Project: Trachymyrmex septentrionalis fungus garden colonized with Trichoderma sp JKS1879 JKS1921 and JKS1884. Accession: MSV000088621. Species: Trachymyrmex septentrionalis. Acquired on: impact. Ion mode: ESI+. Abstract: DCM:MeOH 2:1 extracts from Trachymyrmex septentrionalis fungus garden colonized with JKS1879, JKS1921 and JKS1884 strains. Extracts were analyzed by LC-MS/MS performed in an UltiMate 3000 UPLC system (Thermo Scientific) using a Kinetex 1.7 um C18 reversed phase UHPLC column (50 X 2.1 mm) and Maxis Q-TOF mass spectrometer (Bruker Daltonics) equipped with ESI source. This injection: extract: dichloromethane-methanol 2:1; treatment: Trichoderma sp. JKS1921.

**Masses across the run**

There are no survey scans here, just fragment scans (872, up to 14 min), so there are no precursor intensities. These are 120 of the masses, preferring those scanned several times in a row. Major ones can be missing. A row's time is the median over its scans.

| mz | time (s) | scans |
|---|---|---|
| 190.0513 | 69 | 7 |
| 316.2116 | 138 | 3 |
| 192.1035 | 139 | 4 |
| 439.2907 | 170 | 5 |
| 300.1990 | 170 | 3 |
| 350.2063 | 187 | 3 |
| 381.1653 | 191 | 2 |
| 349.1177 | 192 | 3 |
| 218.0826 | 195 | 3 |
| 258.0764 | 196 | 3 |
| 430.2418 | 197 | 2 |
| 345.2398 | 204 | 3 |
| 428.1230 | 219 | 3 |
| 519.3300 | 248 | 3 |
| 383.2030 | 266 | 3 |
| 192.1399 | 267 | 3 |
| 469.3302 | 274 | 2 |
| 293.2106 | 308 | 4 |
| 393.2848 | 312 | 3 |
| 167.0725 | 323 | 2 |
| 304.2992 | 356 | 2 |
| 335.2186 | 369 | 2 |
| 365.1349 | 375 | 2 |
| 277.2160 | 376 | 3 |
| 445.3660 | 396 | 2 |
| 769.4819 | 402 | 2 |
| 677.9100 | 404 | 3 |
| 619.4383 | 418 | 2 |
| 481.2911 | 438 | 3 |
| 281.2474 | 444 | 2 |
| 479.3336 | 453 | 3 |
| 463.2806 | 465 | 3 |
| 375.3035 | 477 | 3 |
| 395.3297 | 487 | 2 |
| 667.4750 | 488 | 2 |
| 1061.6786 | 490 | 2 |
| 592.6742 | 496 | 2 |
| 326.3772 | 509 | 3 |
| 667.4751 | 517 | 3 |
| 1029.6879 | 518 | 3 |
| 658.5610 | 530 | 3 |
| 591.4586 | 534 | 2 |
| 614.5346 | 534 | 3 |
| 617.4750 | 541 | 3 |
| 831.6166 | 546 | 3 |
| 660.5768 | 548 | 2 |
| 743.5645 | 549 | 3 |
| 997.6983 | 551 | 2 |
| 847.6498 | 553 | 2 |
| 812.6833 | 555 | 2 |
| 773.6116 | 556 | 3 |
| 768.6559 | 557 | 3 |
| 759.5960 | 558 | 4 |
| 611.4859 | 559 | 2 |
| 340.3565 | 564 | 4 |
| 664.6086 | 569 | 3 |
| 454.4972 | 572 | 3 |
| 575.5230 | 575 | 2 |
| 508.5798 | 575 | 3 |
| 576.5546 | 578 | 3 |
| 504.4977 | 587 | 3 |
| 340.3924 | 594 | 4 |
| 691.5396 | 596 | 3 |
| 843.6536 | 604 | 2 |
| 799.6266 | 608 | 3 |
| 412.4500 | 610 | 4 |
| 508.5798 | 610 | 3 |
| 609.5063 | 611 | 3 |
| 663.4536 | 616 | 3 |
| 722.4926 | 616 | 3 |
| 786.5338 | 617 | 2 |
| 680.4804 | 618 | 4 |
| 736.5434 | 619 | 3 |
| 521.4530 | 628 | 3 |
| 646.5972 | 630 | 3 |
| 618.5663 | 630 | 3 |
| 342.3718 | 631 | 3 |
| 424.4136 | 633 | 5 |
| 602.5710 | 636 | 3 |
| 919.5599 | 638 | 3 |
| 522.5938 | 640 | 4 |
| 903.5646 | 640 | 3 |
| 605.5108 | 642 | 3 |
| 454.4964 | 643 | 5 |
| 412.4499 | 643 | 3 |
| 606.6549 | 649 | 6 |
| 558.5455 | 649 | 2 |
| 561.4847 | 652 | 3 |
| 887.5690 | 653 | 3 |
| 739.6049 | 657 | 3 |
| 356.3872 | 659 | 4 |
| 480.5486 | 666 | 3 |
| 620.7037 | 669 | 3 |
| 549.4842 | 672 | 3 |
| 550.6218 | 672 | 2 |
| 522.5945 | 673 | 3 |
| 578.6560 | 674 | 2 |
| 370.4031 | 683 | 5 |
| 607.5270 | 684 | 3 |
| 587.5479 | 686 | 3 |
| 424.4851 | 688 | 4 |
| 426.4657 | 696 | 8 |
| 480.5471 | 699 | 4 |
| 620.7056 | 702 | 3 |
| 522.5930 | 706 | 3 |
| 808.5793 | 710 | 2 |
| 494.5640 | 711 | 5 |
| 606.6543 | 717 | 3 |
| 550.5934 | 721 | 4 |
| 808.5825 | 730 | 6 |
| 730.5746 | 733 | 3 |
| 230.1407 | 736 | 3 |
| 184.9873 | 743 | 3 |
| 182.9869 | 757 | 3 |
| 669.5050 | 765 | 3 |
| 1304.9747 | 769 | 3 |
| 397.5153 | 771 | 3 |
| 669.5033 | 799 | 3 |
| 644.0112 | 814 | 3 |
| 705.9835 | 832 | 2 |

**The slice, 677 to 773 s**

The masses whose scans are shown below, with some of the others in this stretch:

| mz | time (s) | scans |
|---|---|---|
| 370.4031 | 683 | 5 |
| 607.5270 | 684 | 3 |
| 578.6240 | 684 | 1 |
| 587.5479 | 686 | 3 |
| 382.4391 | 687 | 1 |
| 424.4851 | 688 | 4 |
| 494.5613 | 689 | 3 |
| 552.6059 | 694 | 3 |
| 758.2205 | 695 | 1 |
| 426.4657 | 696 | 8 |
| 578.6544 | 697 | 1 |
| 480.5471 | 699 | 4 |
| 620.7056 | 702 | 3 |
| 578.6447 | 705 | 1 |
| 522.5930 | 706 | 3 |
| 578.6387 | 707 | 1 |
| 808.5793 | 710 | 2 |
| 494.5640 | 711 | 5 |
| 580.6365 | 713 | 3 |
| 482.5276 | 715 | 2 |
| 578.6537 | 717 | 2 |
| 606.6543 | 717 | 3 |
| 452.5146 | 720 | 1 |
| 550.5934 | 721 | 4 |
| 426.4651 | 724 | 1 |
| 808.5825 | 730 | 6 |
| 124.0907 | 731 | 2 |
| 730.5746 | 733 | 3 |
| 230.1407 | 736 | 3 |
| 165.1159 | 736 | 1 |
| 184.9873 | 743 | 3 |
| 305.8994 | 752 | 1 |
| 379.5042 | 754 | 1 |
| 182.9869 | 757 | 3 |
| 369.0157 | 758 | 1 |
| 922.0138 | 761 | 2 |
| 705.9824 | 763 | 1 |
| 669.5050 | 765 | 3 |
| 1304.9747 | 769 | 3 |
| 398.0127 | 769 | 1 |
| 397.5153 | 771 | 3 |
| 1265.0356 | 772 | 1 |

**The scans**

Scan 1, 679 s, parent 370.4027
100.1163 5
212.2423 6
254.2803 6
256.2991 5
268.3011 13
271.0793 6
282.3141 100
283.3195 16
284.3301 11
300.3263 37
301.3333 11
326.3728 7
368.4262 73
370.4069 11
Best ion formula, uncertain: C24H52NO+. This scan alone may not settle the call.

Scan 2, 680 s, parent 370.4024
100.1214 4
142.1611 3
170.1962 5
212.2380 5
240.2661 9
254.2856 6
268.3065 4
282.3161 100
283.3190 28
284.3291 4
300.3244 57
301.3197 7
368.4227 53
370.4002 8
Composition C24H52NO+; not identified further. This scan alone may not settle the call.

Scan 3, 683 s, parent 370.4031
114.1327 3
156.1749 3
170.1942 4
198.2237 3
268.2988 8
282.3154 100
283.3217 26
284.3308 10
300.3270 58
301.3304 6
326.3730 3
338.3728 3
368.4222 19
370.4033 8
Best ion formula, uncertain: C24H52NO+. This scan alone may not settle the call. Confidence 0.80.
Peaks: 282.3154 C19H40N+ loss of C5H12O; 284.3308 C19H42N+ loss of C5H10O; 300.3270 C19H42NO+ loss of C5H10; 370.4033 C24H52NO+ (precursor)

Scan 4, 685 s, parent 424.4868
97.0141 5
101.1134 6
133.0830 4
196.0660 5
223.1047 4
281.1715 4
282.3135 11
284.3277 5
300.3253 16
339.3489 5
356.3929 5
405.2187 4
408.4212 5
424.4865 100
Best ion formula, uncertain: C29H62N+. This scan alone may not settle the call.

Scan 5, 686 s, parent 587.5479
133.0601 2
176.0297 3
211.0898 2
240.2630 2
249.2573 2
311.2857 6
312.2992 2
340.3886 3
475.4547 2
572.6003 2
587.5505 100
Composition C36H72N2NaO2+; not identified further. Another ion of the same compound would help confirm this.

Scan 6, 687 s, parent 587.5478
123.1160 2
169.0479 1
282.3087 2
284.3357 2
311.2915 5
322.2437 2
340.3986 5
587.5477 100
Composition C36H72N2NaO2+; not identified further. Another ion of the same compound would help confirm this.

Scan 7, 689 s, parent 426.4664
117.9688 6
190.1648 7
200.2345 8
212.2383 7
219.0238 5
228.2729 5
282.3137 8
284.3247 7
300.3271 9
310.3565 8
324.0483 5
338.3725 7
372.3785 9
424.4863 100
Best ion formula, uncertain: C28H60NO+. This scan alone may not settle the call. Much of the strong signal is not assigned to this ion.

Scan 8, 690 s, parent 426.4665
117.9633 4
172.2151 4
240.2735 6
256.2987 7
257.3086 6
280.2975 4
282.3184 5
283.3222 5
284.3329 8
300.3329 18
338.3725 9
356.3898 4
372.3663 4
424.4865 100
Best ion formula, uncertain: C28H60NO+. This scan alone may not settle the call. Much of the strong signal is not assigned to this ion.

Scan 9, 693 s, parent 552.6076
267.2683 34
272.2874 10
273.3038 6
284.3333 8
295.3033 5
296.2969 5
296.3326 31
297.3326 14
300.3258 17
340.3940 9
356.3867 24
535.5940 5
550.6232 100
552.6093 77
Best ion formula, uncertain: C37H78NO+.

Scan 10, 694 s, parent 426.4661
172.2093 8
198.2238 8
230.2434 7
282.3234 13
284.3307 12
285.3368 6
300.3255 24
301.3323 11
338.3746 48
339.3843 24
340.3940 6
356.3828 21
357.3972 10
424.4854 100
Best ion formula, uncertain: C28H60NO+. This scan alone may not settle the call. Much of the strong signal is not assigned to this ion.

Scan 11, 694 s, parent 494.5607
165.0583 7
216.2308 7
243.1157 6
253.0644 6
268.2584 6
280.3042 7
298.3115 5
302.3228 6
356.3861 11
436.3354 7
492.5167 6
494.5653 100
Best ion formula, uncertain: C34H72N+. This scan alone may not settle the call.

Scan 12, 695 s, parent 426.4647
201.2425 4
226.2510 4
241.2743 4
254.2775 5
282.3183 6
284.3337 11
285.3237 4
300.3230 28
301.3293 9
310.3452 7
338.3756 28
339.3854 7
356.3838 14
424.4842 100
Best ion formula, uncertain: C28H60NO+. This scan alone may not settle the call. Much of the strong signal is not assigned to this ion.

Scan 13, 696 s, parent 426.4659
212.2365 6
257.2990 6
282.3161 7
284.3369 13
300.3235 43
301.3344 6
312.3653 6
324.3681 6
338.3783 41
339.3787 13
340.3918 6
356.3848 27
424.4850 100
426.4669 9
Best ion formula, uncertain: C28H60NO+. This scan alone may not settle the call. Much of the strong signal is not assigned to this ion.

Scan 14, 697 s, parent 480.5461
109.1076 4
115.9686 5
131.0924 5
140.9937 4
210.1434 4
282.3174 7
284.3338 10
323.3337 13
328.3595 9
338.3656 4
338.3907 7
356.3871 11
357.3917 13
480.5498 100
Best ion formula, uncertain: C33H70N+. This scan alone may not settle the call.

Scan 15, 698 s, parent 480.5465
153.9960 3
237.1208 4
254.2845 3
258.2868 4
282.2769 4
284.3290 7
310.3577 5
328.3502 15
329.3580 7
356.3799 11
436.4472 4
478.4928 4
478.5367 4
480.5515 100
Best ion formula, uncertain: C33H70N+. This scan alone may not settle the call.

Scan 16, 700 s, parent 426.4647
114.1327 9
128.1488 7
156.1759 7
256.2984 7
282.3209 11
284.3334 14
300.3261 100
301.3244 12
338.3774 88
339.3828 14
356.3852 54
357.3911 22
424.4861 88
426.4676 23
Best ion formula, uncertain: C28H60NO+. This scan alone may not settle the call. Confidence 0.81.
Peaks: 156.1759 C10H22N+; 284.3334 C19H42N+; 300.3261 C19H42NO+; 338.3774 C23H48N+ loss of C5H12O; 426.4676 C28H60NO+ (precursor)

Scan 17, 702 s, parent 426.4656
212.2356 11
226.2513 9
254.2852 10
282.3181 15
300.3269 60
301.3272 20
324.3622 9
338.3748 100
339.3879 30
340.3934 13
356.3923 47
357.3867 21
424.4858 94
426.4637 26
Best ion formula, uncertain: C28H60NO+. This scan alone may not settle the call.

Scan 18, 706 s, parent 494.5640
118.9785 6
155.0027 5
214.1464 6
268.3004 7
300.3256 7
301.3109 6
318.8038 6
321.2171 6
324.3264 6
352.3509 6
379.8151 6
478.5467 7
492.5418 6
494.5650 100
Best ion formula, uncertain: C34H72N+.

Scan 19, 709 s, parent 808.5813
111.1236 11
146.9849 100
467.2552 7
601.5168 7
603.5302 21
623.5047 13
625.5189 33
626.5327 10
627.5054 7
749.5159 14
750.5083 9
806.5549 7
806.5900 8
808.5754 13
Tentatively the lipid PC 38:5 (C46H82NO8P, [M+H]+). Confidence 0.58.
Peaks: 146.9849 C4H4O4P+; 467.2552 C25H40O6P+; 749.5159 C43H74O8P+ loss of C3H9N; 750.5083 C42H73NO8P+ loss of C4H10

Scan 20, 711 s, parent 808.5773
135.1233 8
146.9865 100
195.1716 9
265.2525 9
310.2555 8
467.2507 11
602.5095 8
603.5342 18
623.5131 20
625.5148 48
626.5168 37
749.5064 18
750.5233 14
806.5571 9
Composition C44H84NNaO8P+; not identified further. Confidence 0.95. Likely class: Glycerophospholipids.
Peaks: 195.1716 C11H24NaO+; 310.2555 C22H32N+; 750.5233 C41H76NaO8P+•

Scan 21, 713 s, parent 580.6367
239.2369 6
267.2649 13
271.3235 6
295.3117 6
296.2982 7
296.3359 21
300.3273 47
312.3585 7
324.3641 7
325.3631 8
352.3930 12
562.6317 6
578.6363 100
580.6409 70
Best ion formula, uncertain: C39H82NO+. This scan alone may not settle the call.

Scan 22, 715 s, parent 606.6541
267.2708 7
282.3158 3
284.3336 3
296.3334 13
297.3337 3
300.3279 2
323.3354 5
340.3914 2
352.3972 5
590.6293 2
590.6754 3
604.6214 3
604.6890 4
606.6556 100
Tentative formulas, best first: C41H84NO+, score 0.45. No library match.

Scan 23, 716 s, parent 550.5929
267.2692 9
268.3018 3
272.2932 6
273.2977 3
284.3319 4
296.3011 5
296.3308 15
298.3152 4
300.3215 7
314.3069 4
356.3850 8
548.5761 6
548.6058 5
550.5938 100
Best ion formula, uncertain: C37H76NO+. This scan alone may not settle the call.

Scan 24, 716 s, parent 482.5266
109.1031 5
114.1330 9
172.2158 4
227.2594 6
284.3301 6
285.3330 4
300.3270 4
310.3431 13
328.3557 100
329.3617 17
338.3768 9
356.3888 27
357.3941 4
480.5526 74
Composition C32H68NO+; not identified further. This scan alone may not settle the call.

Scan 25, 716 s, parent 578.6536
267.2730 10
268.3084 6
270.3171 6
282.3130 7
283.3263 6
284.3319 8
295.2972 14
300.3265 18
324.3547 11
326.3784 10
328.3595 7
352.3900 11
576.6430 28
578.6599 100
Best ion formula, uncertain: C40H84N+. This scan alone may not settle the call.

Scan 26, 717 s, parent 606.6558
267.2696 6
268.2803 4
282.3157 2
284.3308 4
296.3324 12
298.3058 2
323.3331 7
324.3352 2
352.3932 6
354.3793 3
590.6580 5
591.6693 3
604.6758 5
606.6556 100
Tentative formulas, best first: C41H84NO+, score 0.46. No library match.

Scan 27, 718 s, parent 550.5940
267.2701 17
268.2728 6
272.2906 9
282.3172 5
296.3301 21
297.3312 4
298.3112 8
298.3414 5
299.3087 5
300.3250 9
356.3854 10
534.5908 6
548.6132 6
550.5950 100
Best ion formula, uncertain: C37H76NO+. This scan alone may not settle the call.

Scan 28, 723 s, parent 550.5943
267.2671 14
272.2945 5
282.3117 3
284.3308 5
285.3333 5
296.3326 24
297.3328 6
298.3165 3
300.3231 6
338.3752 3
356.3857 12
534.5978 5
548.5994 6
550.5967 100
Best ion formula, uncertain: C37H76NO+. This scan alone may not settle the call.

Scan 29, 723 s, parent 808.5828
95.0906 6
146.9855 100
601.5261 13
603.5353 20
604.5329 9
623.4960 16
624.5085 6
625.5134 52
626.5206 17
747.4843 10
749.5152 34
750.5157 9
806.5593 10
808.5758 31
Probably PC 38:5, C46H82NO8P, as [M+H]+. Confidence 0.75.
Peaks: 146.9855 C4H4O4P+; 601.5261 C39H69O4+; 603.5353 C39H71O4+; 604.5329 C38H70NO4+; 626.5206 C40H68NO4+; 749.5152 C43H74O8P+ loss of C3H9N

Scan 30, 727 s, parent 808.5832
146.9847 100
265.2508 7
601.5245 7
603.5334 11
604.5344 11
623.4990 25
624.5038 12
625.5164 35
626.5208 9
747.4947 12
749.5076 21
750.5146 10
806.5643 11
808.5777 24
Best ion formula, uncertain: C44H84NNaO8P+. Confidence 0.52.
Peaks: 146.9847 C4H4O4P+; 265.2508 C16H34NaO+; 749.5076 C41H75NaO8P+ loss of C3H9N; 750.5146 C40H74NNaO8P+ loss of C4H10; 808.5777 C44H84NNaO8P+ (precursor)

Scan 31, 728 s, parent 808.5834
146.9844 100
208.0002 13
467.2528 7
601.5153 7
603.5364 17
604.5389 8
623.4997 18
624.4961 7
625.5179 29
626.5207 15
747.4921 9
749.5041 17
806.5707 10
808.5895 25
Best ion formula, uncertain: C44H84NNaO8P+. Confidence 0.52.
Peaks: 146.9844 C4H4O4P+; 808.5895 C44H84NNaO8P+ (precursor)

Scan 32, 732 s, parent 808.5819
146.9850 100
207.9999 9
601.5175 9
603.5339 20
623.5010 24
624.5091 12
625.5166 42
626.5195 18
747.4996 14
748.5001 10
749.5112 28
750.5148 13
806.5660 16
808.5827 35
Best ion formula, uncertain: C44H84NNaO8P+. Confidence 0.52.
Peaks: 146.9850 C4H4O4P+; 207.9999 C3H8NNaO6P+; 624.5091 C35H72NNaO4P+; 749.5112 C41H75NaO8P+ loss of C3H9N; 808.5827 C44H84NNaO8P+ (precursor)

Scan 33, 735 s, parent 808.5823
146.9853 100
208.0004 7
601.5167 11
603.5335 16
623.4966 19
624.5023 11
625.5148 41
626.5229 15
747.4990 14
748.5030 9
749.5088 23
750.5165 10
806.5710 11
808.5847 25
Best ion formula, uncertain: C44H84NNaO8P+. Confidence 0.52.
Peaks: 146.9853 C4H4O4P+; 749.5088 C41H75NaO8P+ loss of C3H9N; 808.5847 C44H84NNaO8P+ (precursor)

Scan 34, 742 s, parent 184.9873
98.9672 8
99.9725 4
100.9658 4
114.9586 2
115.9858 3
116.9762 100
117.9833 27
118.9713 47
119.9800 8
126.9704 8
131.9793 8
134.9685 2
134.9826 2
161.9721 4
Reads as inorganic or metal-containing ion. Confidence 0.80.

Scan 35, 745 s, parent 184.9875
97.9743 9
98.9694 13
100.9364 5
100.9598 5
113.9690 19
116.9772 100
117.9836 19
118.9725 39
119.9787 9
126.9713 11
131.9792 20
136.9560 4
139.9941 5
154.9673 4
Reads as inorganic or metal-containing ion. Confidence 0.80.

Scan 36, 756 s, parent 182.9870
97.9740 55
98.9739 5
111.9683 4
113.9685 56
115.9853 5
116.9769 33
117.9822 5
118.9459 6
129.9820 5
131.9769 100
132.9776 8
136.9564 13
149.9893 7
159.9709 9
Reads as inorganic or metal-containing ion. Confidence 0.80.

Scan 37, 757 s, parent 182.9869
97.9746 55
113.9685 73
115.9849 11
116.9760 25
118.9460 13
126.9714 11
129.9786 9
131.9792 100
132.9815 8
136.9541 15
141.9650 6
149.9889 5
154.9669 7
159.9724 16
Reads as inorganic or metal-containing ion. Confidence 0.80.

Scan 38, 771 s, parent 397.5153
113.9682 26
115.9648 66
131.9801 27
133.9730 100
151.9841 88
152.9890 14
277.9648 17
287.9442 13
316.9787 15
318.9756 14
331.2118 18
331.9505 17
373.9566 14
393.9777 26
Reads as inorganic or metal-containing ion. Confidence 0.80.

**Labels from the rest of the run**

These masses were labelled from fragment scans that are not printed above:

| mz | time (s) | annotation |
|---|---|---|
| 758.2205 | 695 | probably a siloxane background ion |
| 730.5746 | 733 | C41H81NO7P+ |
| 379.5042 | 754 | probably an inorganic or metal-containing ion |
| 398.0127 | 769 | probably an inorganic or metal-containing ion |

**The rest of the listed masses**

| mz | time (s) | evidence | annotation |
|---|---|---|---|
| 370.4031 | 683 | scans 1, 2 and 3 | tentatively C24H52NO+ |
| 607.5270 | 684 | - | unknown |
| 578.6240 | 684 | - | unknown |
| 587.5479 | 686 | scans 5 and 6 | probably C36H72N2NaO2+ |
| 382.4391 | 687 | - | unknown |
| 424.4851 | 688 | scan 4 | tentatively C29H62N+ |
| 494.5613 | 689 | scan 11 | tentatively C34H72N+ |
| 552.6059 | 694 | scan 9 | tentatively C37H78NO+ |
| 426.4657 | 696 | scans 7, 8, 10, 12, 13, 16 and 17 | tentatively C28H60NO+ (the spectrum may be mixed) |
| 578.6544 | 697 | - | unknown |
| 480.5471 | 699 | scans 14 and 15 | tentatively C33H70N+ |
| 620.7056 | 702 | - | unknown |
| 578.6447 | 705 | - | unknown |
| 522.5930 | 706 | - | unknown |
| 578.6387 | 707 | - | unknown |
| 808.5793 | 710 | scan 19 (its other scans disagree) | tentatively PC 38:5, C46H82NO8P [M+H]+ |
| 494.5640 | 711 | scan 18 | tentatively C34H72N+ |
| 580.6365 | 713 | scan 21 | tentatively C39H82NO+ |
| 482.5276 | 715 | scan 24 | probably C32H68NO+ |
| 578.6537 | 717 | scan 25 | tentatively C40H84N+ |
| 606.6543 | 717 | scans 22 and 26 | unknown |
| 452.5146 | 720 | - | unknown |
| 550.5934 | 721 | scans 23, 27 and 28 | tentatively C37H76NO+ |
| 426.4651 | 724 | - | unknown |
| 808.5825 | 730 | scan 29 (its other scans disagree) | likely PC 38:5, C46H82NO8P [M+H]+ |
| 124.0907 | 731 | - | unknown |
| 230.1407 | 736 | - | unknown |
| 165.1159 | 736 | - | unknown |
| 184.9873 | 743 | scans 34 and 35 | probably an inorganic or metal-containing ion |
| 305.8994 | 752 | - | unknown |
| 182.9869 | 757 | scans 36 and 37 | probably an inorganic or metal-containing ion |
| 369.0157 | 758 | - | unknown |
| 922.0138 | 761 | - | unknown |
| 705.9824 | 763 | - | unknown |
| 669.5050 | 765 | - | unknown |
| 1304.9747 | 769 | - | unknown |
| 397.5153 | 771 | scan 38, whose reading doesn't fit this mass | unknown |
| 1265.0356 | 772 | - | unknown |